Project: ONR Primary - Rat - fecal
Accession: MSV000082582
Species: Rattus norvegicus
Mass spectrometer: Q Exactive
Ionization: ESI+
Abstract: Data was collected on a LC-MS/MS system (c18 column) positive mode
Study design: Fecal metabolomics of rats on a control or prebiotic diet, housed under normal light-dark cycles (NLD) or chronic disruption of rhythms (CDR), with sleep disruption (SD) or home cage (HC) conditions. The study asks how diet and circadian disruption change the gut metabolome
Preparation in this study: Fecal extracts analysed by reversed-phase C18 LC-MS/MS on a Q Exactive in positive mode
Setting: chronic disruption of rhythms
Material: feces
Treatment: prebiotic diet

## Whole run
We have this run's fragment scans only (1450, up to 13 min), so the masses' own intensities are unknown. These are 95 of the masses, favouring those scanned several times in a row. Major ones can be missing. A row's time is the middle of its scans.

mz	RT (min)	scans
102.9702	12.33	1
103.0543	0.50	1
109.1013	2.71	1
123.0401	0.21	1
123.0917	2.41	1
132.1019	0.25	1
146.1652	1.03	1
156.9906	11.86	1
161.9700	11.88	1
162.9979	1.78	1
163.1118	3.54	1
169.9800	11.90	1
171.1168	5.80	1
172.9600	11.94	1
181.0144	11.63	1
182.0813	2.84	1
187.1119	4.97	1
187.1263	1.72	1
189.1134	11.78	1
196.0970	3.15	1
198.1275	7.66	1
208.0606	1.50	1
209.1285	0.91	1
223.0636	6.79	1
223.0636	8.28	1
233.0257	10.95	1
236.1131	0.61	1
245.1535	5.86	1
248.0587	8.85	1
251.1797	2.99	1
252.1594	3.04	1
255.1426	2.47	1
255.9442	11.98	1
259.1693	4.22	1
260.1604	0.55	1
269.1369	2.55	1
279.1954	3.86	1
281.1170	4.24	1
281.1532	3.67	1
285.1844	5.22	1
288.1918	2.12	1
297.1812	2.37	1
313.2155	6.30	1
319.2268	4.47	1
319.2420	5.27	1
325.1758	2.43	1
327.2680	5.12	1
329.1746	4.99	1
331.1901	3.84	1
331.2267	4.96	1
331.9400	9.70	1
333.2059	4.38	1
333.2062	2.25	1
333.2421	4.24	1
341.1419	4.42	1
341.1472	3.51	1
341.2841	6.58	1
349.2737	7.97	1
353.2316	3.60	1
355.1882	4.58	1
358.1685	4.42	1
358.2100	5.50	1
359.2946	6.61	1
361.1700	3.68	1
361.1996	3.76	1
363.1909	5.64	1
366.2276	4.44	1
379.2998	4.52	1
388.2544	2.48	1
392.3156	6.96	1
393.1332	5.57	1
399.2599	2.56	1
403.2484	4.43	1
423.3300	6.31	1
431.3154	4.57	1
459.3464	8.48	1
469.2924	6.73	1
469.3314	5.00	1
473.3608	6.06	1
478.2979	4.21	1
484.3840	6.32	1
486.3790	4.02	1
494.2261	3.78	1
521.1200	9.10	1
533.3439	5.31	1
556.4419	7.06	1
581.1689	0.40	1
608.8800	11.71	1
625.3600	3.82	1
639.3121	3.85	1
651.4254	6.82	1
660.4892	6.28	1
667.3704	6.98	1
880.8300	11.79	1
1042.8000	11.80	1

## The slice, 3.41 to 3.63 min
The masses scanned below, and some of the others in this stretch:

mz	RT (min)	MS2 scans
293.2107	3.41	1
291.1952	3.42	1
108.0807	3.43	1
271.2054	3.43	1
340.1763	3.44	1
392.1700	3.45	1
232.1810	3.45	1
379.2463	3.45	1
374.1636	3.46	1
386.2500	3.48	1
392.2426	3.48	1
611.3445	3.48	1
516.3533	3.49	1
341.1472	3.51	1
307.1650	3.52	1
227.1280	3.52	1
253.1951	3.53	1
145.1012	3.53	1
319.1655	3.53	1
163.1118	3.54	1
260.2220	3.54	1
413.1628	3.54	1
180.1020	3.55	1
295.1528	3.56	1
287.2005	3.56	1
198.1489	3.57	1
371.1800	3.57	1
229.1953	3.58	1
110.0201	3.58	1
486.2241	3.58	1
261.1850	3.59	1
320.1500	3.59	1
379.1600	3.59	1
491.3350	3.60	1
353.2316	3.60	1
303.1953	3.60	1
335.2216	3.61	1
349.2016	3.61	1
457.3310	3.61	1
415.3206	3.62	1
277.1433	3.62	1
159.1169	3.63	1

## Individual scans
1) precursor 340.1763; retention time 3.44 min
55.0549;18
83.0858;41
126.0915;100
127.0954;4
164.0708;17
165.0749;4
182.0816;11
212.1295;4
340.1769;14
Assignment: Best ion formula, uncertain: C17H26NO6+. This scan alone may not settle the call. Estimated probability 0.73.
Peak formulas, by exact mass:
55.0549: C4H7+
83.0858: C6H11+
126.0915: C7H12NO+
164.0708: C9H10NO2+
182.0816: C9H12NO3+
340.1769: C17H26NO6+ (precursor)

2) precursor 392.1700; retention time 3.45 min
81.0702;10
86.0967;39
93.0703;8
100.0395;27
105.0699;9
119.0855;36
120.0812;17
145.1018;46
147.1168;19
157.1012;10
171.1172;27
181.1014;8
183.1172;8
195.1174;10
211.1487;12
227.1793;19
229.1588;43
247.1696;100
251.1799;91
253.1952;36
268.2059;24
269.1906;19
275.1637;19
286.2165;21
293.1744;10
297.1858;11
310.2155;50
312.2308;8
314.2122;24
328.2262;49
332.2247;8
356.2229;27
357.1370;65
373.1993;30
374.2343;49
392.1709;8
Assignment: Best ion formula, uncertain: C20H26NO7+. This scan alone may not settle the call. Estimated probability 0.69.
Peak formulas, by exact mass:
81.0702: C6H9+
86.0967: C5H12N+
93.0703: C7H9+
100.0395: C4H6NO2+
105.0699: C8H9+
119.0855: C9H11+
120.0812: C8H10N+
145.1018: C11H13+
147.1168: C11H15+
157.1012: C12H13+
171.1172: C13H15+
181.1014: C14H13+
183.1172: C14H15+
195.1174: C15H15+
211.1487: C16H19+
227.1793: C17H23+
229.1588: C16H21O+
247.1696: C16H23O2+
251.1799: C19H23+
275.1637: C17H23O3+
293.1744: C17H25O4+ (C3HNO3 lost)
392.1709: C20H26NO7+ (precursor)

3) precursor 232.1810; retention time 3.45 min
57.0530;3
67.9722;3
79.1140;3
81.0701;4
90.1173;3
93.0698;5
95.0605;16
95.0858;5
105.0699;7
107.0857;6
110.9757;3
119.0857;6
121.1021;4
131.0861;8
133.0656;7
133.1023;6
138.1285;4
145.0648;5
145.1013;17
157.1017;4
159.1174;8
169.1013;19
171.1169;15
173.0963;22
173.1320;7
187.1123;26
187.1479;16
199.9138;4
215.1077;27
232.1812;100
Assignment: Best ion formula, uncertain: C14H22N3+. This scan alone may not settle the call.

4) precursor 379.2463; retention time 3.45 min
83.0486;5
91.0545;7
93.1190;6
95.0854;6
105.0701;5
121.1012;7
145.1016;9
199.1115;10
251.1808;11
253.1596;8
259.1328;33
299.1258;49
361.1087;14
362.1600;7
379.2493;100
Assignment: Best ion formula, uncertain: C22H35O5+. This spectrum alone may not be enough to confirm it.

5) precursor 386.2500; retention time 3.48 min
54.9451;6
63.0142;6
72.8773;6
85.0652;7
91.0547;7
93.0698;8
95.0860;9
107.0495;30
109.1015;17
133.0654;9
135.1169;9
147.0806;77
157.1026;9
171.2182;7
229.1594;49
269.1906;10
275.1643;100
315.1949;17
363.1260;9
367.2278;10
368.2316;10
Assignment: Fragments with one fitting formula: 135.1169 C10H15+, 109.1015 C8H13+, 107.0495 C7H7O+, 95.0860 C7H11+, 93.0698 C7H9+, 91.0547 C7H7+, 85.0652 C5H9O+.

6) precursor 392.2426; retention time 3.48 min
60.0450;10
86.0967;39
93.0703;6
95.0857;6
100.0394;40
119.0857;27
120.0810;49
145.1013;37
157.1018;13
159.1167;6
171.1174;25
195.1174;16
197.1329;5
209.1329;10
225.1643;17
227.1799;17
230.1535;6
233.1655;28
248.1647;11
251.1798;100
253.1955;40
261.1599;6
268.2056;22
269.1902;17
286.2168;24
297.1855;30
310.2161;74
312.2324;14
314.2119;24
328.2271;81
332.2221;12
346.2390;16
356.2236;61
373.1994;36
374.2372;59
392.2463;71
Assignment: Losses from the precursor: CH2O2 to 346.2390, C2H4O2 to 332.2221, CH2O2 + H2O to 328.2271. Ranked ion formulas (unconfirmed): C22H34NO5+ 0.86. The first would be C22H33NO5 as [M+H]+. If C22H34NO5+: assigned ions: 356.2236 C22H30NO3+, 346.2390 C21H32NO3+, 332.2221 C20H30NO3+, 328.2271 C21H30NO2+, 314.2119 C20H28NO2+, 312.2324 C21H30NO+, 310.2161 C21H28NO+, 297.1855 C20H25O2+, 286.2168 C19H28NO+, 269.1902 C19H25O+, 268.2056 C19H26N+, 253.1955 C19H25+, 251.1798 C19H23+, 248.1647 C15H22NO2+, 230.1535 C15H20NO+, 227.1799 C17H23+, 225.1643 C17H21+, 209.1329 C16H17+, 197.1329 C15H17+, 195.1174 C15H15+, 171.1174 C13H15+, 159.1167 C12H15+, 157.1018 C12H13+, 145.1013 C11H13+, 120.0810 C8H10N+, 119.0857 C9H11+, 100.0394 C4H6NO2+, 95.0857 C7H11+, 93.0703 C7H9+, 86.0967 C5H12N+, 60.0450 C2H6NO+.

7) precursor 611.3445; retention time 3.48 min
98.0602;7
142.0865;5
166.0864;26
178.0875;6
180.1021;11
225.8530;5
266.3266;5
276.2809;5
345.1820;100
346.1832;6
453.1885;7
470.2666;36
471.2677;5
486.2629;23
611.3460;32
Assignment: C33H47N4O7+; most likely C33H46N4O7 as [M+H]+. No structure assigned. Estimated probability 0.86. Class: Tetrapyrroles and derivatives.
Ranked candidates for C33H46N4O7 [M+H]+:
0.09 CCC1C(C=C2NC(Cc3[nH]c(CC4NC(=O)C(C(C)O)=C4C)c(C)c3CCC(=O)O)=C(CCC(=O)O)C2C)NC(=O)C1C
0.07 CCC1C(CC2=NC(Cc3[nH]c(CC4NC(=O)C(CCO)=C4C)c(C)c3CCC(=O)O)C(CCC(=O)O)=C2C)NC(=O)C1C (in silico)
0.04 CCC1=C(C)C(Cc2[nH]c(Cc3[nH]c(CC4NC(=O)C(C)C4CCO)c(C)c3CCC(=O)O)c(CCC(=O)O)c2C)NC1=O (in silico)
0.80 none of these
Peak formulas, by exact mass:
98.0602: C5H8NO+
142.0865: C7H12NO2+
166.0864: C9H12NO2+
178.0875: C10H12NO2+
180.1021: C10H14NO2+
345.1820: C19H25N2O4+
470.2666: C26H36N3O5+
486.2629: C31H36NO4+
611.3460: C33H47N4O7+ (precursor)

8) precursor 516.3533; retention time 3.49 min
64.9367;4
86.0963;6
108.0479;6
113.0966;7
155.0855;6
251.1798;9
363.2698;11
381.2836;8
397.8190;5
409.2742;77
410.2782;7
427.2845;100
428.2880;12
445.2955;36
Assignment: C27H50NO8+; most likely C27H46O8 as [M+NH4]+. No structure assigned. Estimated probability 0.86.
Peak formulas, by exact mass:
113.0966: C7H13O+
155.0855: C12H11+
251.1798: C19H23+
381.2836: C19H41O7+
427.2845: C27H39O4+
445.2955: C27H41O5+

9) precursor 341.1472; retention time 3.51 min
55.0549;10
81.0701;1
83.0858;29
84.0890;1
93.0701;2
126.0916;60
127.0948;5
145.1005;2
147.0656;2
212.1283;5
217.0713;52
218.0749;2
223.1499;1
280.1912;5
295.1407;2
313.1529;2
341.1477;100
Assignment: Best ion formula, uncertain: C17H22N2NaO4+. This scan alone may not settle the call. Estimated probability 0.75.
Peak formulas, by exact mass:
55.0549: C4H7+
83.0858: C6H11+
126.0916: C7H12NO+
212.1283: C11H18NO3+
217.0713: C10H12NNaO3+•
341.1477: C17H22N2NaO4+ (precursor)

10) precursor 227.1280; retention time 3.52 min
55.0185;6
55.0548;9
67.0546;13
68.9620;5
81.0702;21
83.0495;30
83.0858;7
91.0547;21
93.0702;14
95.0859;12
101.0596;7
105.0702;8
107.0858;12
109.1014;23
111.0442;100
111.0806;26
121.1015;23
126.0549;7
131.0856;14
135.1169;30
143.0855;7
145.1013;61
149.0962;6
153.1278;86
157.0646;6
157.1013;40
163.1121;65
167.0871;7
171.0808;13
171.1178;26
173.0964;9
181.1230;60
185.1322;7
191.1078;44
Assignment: The ion is C12H19O4+. Estimated probability 1.00.
Peak formulas, by exact mass:
55.0185: C3H3O+
55.0548: C4H7+
67.0546: C5H7+
81.0702: C6H9+
83.0495: C5H7O+
83.0858: C6H11+
91.0547: C7H7+
93.0702: C7H9+
95.0859: C7H11+
101.0596: C5H9O2+
105.0702: C8H9+
107.0858: C8H11+
109.1014: C8H13+
111.0442: C6H7O2+
111.0806: C7H11O+
121.1015: C9H13+
131.0856: C10H11+
135.1169: C10H15+ (C2H4O4 lost)
143.0855: C11H11+
145.1013: C11H13+
149.0962: C10H13O+ (C2H6O3 lost)
153.1278: C10H17O+ (C2H2O3 lost)
157.0646: C11H9O+
163.1121: C11H15O+ (CH2O2 + H2O lost)
173.0964: C12H13O+ (3 H2O lost)
181.1230: C11H17O2+ (CH2O2 lost)
191.1078: C12H15O2+ (2 H2O lost)

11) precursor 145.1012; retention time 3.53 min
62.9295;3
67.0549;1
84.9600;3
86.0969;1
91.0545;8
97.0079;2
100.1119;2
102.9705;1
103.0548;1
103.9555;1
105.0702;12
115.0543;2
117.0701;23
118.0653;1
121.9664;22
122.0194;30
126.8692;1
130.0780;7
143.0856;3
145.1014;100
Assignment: The ion is C11H13+.

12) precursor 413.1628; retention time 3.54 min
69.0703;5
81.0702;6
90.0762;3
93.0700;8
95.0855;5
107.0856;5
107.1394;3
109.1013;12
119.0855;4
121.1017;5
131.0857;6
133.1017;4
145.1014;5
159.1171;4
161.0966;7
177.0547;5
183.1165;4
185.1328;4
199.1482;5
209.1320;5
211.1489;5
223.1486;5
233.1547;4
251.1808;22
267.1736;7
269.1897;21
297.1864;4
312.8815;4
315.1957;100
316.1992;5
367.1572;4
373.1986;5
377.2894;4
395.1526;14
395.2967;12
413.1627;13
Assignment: Best ion formula, uncertain: C20H29O7S+. Estimated probability 0.76.
Peak formulas, by exact mass:
69.0703: C5H9+
81.0702: C6H9+
93.0700: C7H9+
95.0855: C7H11+
107.0856: C8H11+
109.1013: C8H13+
121.1017: C9H13+
131.0857: C10H11+
145.1014: C11H13+
159.1171: C12H15+
161.0966: C11H13O+
177.0547: C10H9O3+
185.1328: C14H17+
199.1482: C15H19+
209.1320: C16H17+
211.1489: C16H19+
223.1486: C17H19+
251.1808: C19H23+
267.1736: C19H23O+
269.1897: C19H25O+
315.1957: C20H27O3+ (H2O4S lost)
367.1572: C19H27O5S+ (CH2O2 lost)
395.1526: C20H27O6S+ (H2O lost)
413.1627: C20H29O7S+ (precursor)

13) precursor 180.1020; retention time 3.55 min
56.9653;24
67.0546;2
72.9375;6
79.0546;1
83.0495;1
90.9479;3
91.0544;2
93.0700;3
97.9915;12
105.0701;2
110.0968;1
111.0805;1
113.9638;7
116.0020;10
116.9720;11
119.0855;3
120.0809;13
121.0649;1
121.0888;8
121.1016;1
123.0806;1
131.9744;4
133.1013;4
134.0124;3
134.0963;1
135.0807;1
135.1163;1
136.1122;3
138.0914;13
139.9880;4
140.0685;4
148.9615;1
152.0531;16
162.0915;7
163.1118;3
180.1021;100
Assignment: Best ion formula, uncertain: C10H14NO2+.

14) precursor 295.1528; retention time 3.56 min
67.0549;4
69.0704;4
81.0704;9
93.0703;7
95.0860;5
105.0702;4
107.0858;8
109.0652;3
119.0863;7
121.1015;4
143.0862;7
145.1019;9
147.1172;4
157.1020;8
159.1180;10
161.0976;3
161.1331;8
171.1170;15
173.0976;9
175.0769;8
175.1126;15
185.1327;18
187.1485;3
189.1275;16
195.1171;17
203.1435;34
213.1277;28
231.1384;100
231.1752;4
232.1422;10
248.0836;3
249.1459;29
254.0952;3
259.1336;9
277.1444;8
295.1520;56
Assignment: Losses from the precursor: CH2O2 + H2O to 231.1384. Ranked ion formulas (unconfirmed): C16H23O5+ 0.70. The first would be C16H22O5 as [M+H]+. If C16H23O5+: assigned product ions: 277.1444 C16H21O4+, 259.1336 C16H19O3+, 231.1384 C15H19O2+, 213.1277 C15H17O+, 203.1435 C14H19O+, 195.1171 C15H15+, 189.1275 C13H17O+, 185.1327 C14H17+, 175.1126 C12H15O+, 171.1170 C13H15+, 161.1331 C12H17+, 159.1180 C12H15+, 157.1020 C12H13+, 147.1172 C11H15+, 145.1019 C11H13+, 143.0862 C11H11+, 119.0863 C9H11+, 107.0858 C8H11+, 105.0702 C8H9+, 95.0860 C7H11+, 93.0703 C7H9+, 81.0704 C6H9+.

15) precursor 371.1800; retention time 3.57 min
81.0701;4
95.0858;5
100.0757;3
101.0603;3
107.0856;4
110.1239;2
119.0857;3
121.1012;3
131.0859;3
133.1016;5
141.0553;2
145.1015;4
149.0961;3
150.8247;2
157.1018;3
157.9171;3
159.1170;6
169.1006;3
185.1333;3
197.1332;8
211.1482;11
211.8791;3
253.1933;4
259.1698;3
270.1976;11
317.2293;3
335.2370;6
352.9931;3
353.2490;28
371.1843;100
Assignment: Fragments with one fitting formula: 169.1006 C13H13+, 159.1170 C12H15+, 157.1018 C12H13+, 149.0961 C10H13O+, 145.1015 C11H13+, 141.0553 C7H9O3+, 133.1016 C10H13+, 131.0859 C10H11+, 121.1012 C9H13+, 119.0857 C9H11+, 107.0856 C8H11+, 101.0603 C5H9O2+, 100.0757 C5H10NO+, 95.0858 C7H11+, 81.0701 C6H9+.

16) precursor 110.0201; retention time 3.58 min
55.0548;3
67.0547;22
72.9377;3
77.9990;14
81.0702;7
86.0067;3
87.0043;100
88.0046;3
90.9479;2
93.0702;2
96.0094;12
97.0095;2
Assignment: No confident match or formula.

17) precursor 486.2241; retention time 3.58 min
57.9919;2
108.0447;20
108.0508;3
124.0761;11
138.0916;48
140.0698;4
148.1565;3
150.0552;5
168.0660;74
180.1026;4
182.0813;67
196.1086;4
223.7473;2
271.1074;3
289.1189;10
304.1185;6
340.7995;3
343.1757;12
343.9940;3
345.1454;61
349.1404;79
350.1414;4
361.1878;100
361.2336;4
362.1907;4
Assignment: Fragments with one fitting formula: 168.0660 C8H10NO3+, 138.0916 C8H12NO+, 124.0761 C7H10NO+, 108.0447 C6H6NO+.

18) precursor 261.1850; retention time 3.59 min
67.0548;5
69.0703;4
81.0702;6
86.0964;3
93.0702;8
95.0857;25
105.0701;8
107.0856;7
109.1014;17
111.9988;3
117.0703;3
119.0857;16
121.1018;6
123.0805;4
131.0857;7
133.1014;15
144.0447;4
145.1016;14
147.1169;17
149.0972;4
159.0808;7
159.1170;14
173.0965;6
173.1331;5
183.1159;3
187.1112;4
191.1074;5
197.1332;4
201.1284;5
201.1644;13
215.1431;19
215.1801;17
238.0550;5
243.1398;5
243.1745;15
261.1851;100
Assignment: Losses from the precursor: H2O to 243.1745, CH2O2 to 215.1801, C2H6O to 215.1431, C2H4O2 to 201.1644. Fragments with one fitting formula: 173.1331 C13H17+, 159.1170 C12H15+, 147.1169 C11H15+, 145.1016 C11H13+, 133.1014 C10H13+, 131.0857 C10H11+, 123.0805 C8H11O+, 121.1018 C9H13+, 119.0857 C9H11+, 117.0703 C9H9+, 109.1014 C8H13+, 107.0856 C8H11+, 105.0701 C8H9+, 95.0857 C7H11+, 93.0702 C7H9+, 86.0964 C5H12N+, 81.0702 C6H9+, 69.0703 C5H9+, 67.0548 C5H7+.

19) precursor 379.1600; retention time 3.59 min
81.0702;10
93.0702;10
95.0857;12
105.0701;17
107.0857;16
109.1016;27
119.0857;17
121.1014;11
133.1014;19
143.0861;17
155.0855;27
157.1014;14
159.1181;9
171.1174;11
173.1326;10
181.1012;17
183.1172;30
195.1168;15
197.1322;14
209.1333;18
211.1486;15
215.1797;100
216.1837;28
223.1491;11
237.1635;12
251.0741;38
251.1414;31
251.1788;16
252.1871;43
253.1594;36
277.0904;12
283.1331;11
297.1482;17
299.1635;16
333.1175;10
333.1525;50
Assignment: Fragments with one fitting formula: 173.1326 C13H17+, 171.1174 C13H15+, 157.1014 C12H13+, 155.0855 C12H11+, 143.0861 C11H11+, 133.1014 C10H13+, 121.1014 C9H13+, 119.0857 C9H11+, 109.1016 C8H13+, 107.0857 C8H11+, 105.0701 C8H9+, 95.0857 C7H11+, 93.0702 C7H9+, 81.0702 C6H9+.

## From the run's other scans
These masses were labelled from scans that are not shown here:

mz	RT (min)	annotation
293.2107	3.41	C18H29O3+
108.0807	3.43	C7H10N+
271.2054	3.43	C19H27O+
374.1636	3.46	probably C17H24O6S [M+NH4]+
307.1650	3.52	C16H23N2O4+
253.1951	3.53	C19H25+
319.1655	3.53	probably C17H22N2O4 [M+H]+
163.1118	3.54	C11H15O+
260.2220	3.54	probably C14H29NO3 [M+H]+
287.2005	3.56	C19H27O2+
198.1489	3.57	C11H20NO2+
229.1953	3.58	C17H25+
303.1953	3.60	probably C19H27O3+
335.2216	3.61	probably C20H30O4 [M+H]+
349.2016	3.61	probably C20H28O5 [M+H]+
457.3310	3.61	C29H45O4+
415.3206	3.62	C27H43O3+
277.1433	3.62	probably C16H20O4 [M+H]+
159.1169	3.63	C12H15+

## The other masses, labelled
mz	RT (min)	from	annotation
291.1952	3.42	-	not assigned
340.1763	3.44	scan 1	tentatively C17H26NO6+
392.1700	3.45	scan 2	tentatively C20H26NO7+
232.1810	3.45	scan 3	tentatively C14H22N3+
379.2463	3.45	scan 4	tentatively C22H35O5+
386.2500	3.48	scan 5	not assigned
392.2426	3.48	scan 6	not assigned
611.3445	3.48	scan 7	probably C33H46N4O7 [M+H]+
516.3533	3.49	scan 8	probably C27H46O8 [M+NH4]+
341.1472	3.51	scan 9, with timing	probably [M+Na]+ of the molecule that gives 319.1655 (C17H22N2O4)
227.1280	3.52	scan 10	C12H19O4+
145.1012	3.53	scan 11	probably C11H13+
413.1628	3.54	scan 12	tentatively C20H29O7S+
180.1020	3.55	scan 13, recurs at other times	tentatively C10H14NO2+ (perhaps background, or a peak's tail)
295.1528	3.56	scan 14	not assigned
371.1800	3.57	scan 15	not assigned
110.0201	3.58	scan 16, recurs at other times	not assigned (perhaps background, or a peak's tail)
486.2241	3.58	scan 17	not assigned
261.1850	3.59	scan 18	not assigned
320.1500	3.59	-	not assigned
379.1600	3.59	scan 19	not assigned
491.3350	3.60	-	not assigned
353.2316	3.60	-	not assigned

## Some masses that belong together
- At 3.53 min, 2 masses probably come from one molecule, C17H22N2O4: 319.1655 [M+H]+ and 341.1472 [M+Na]+.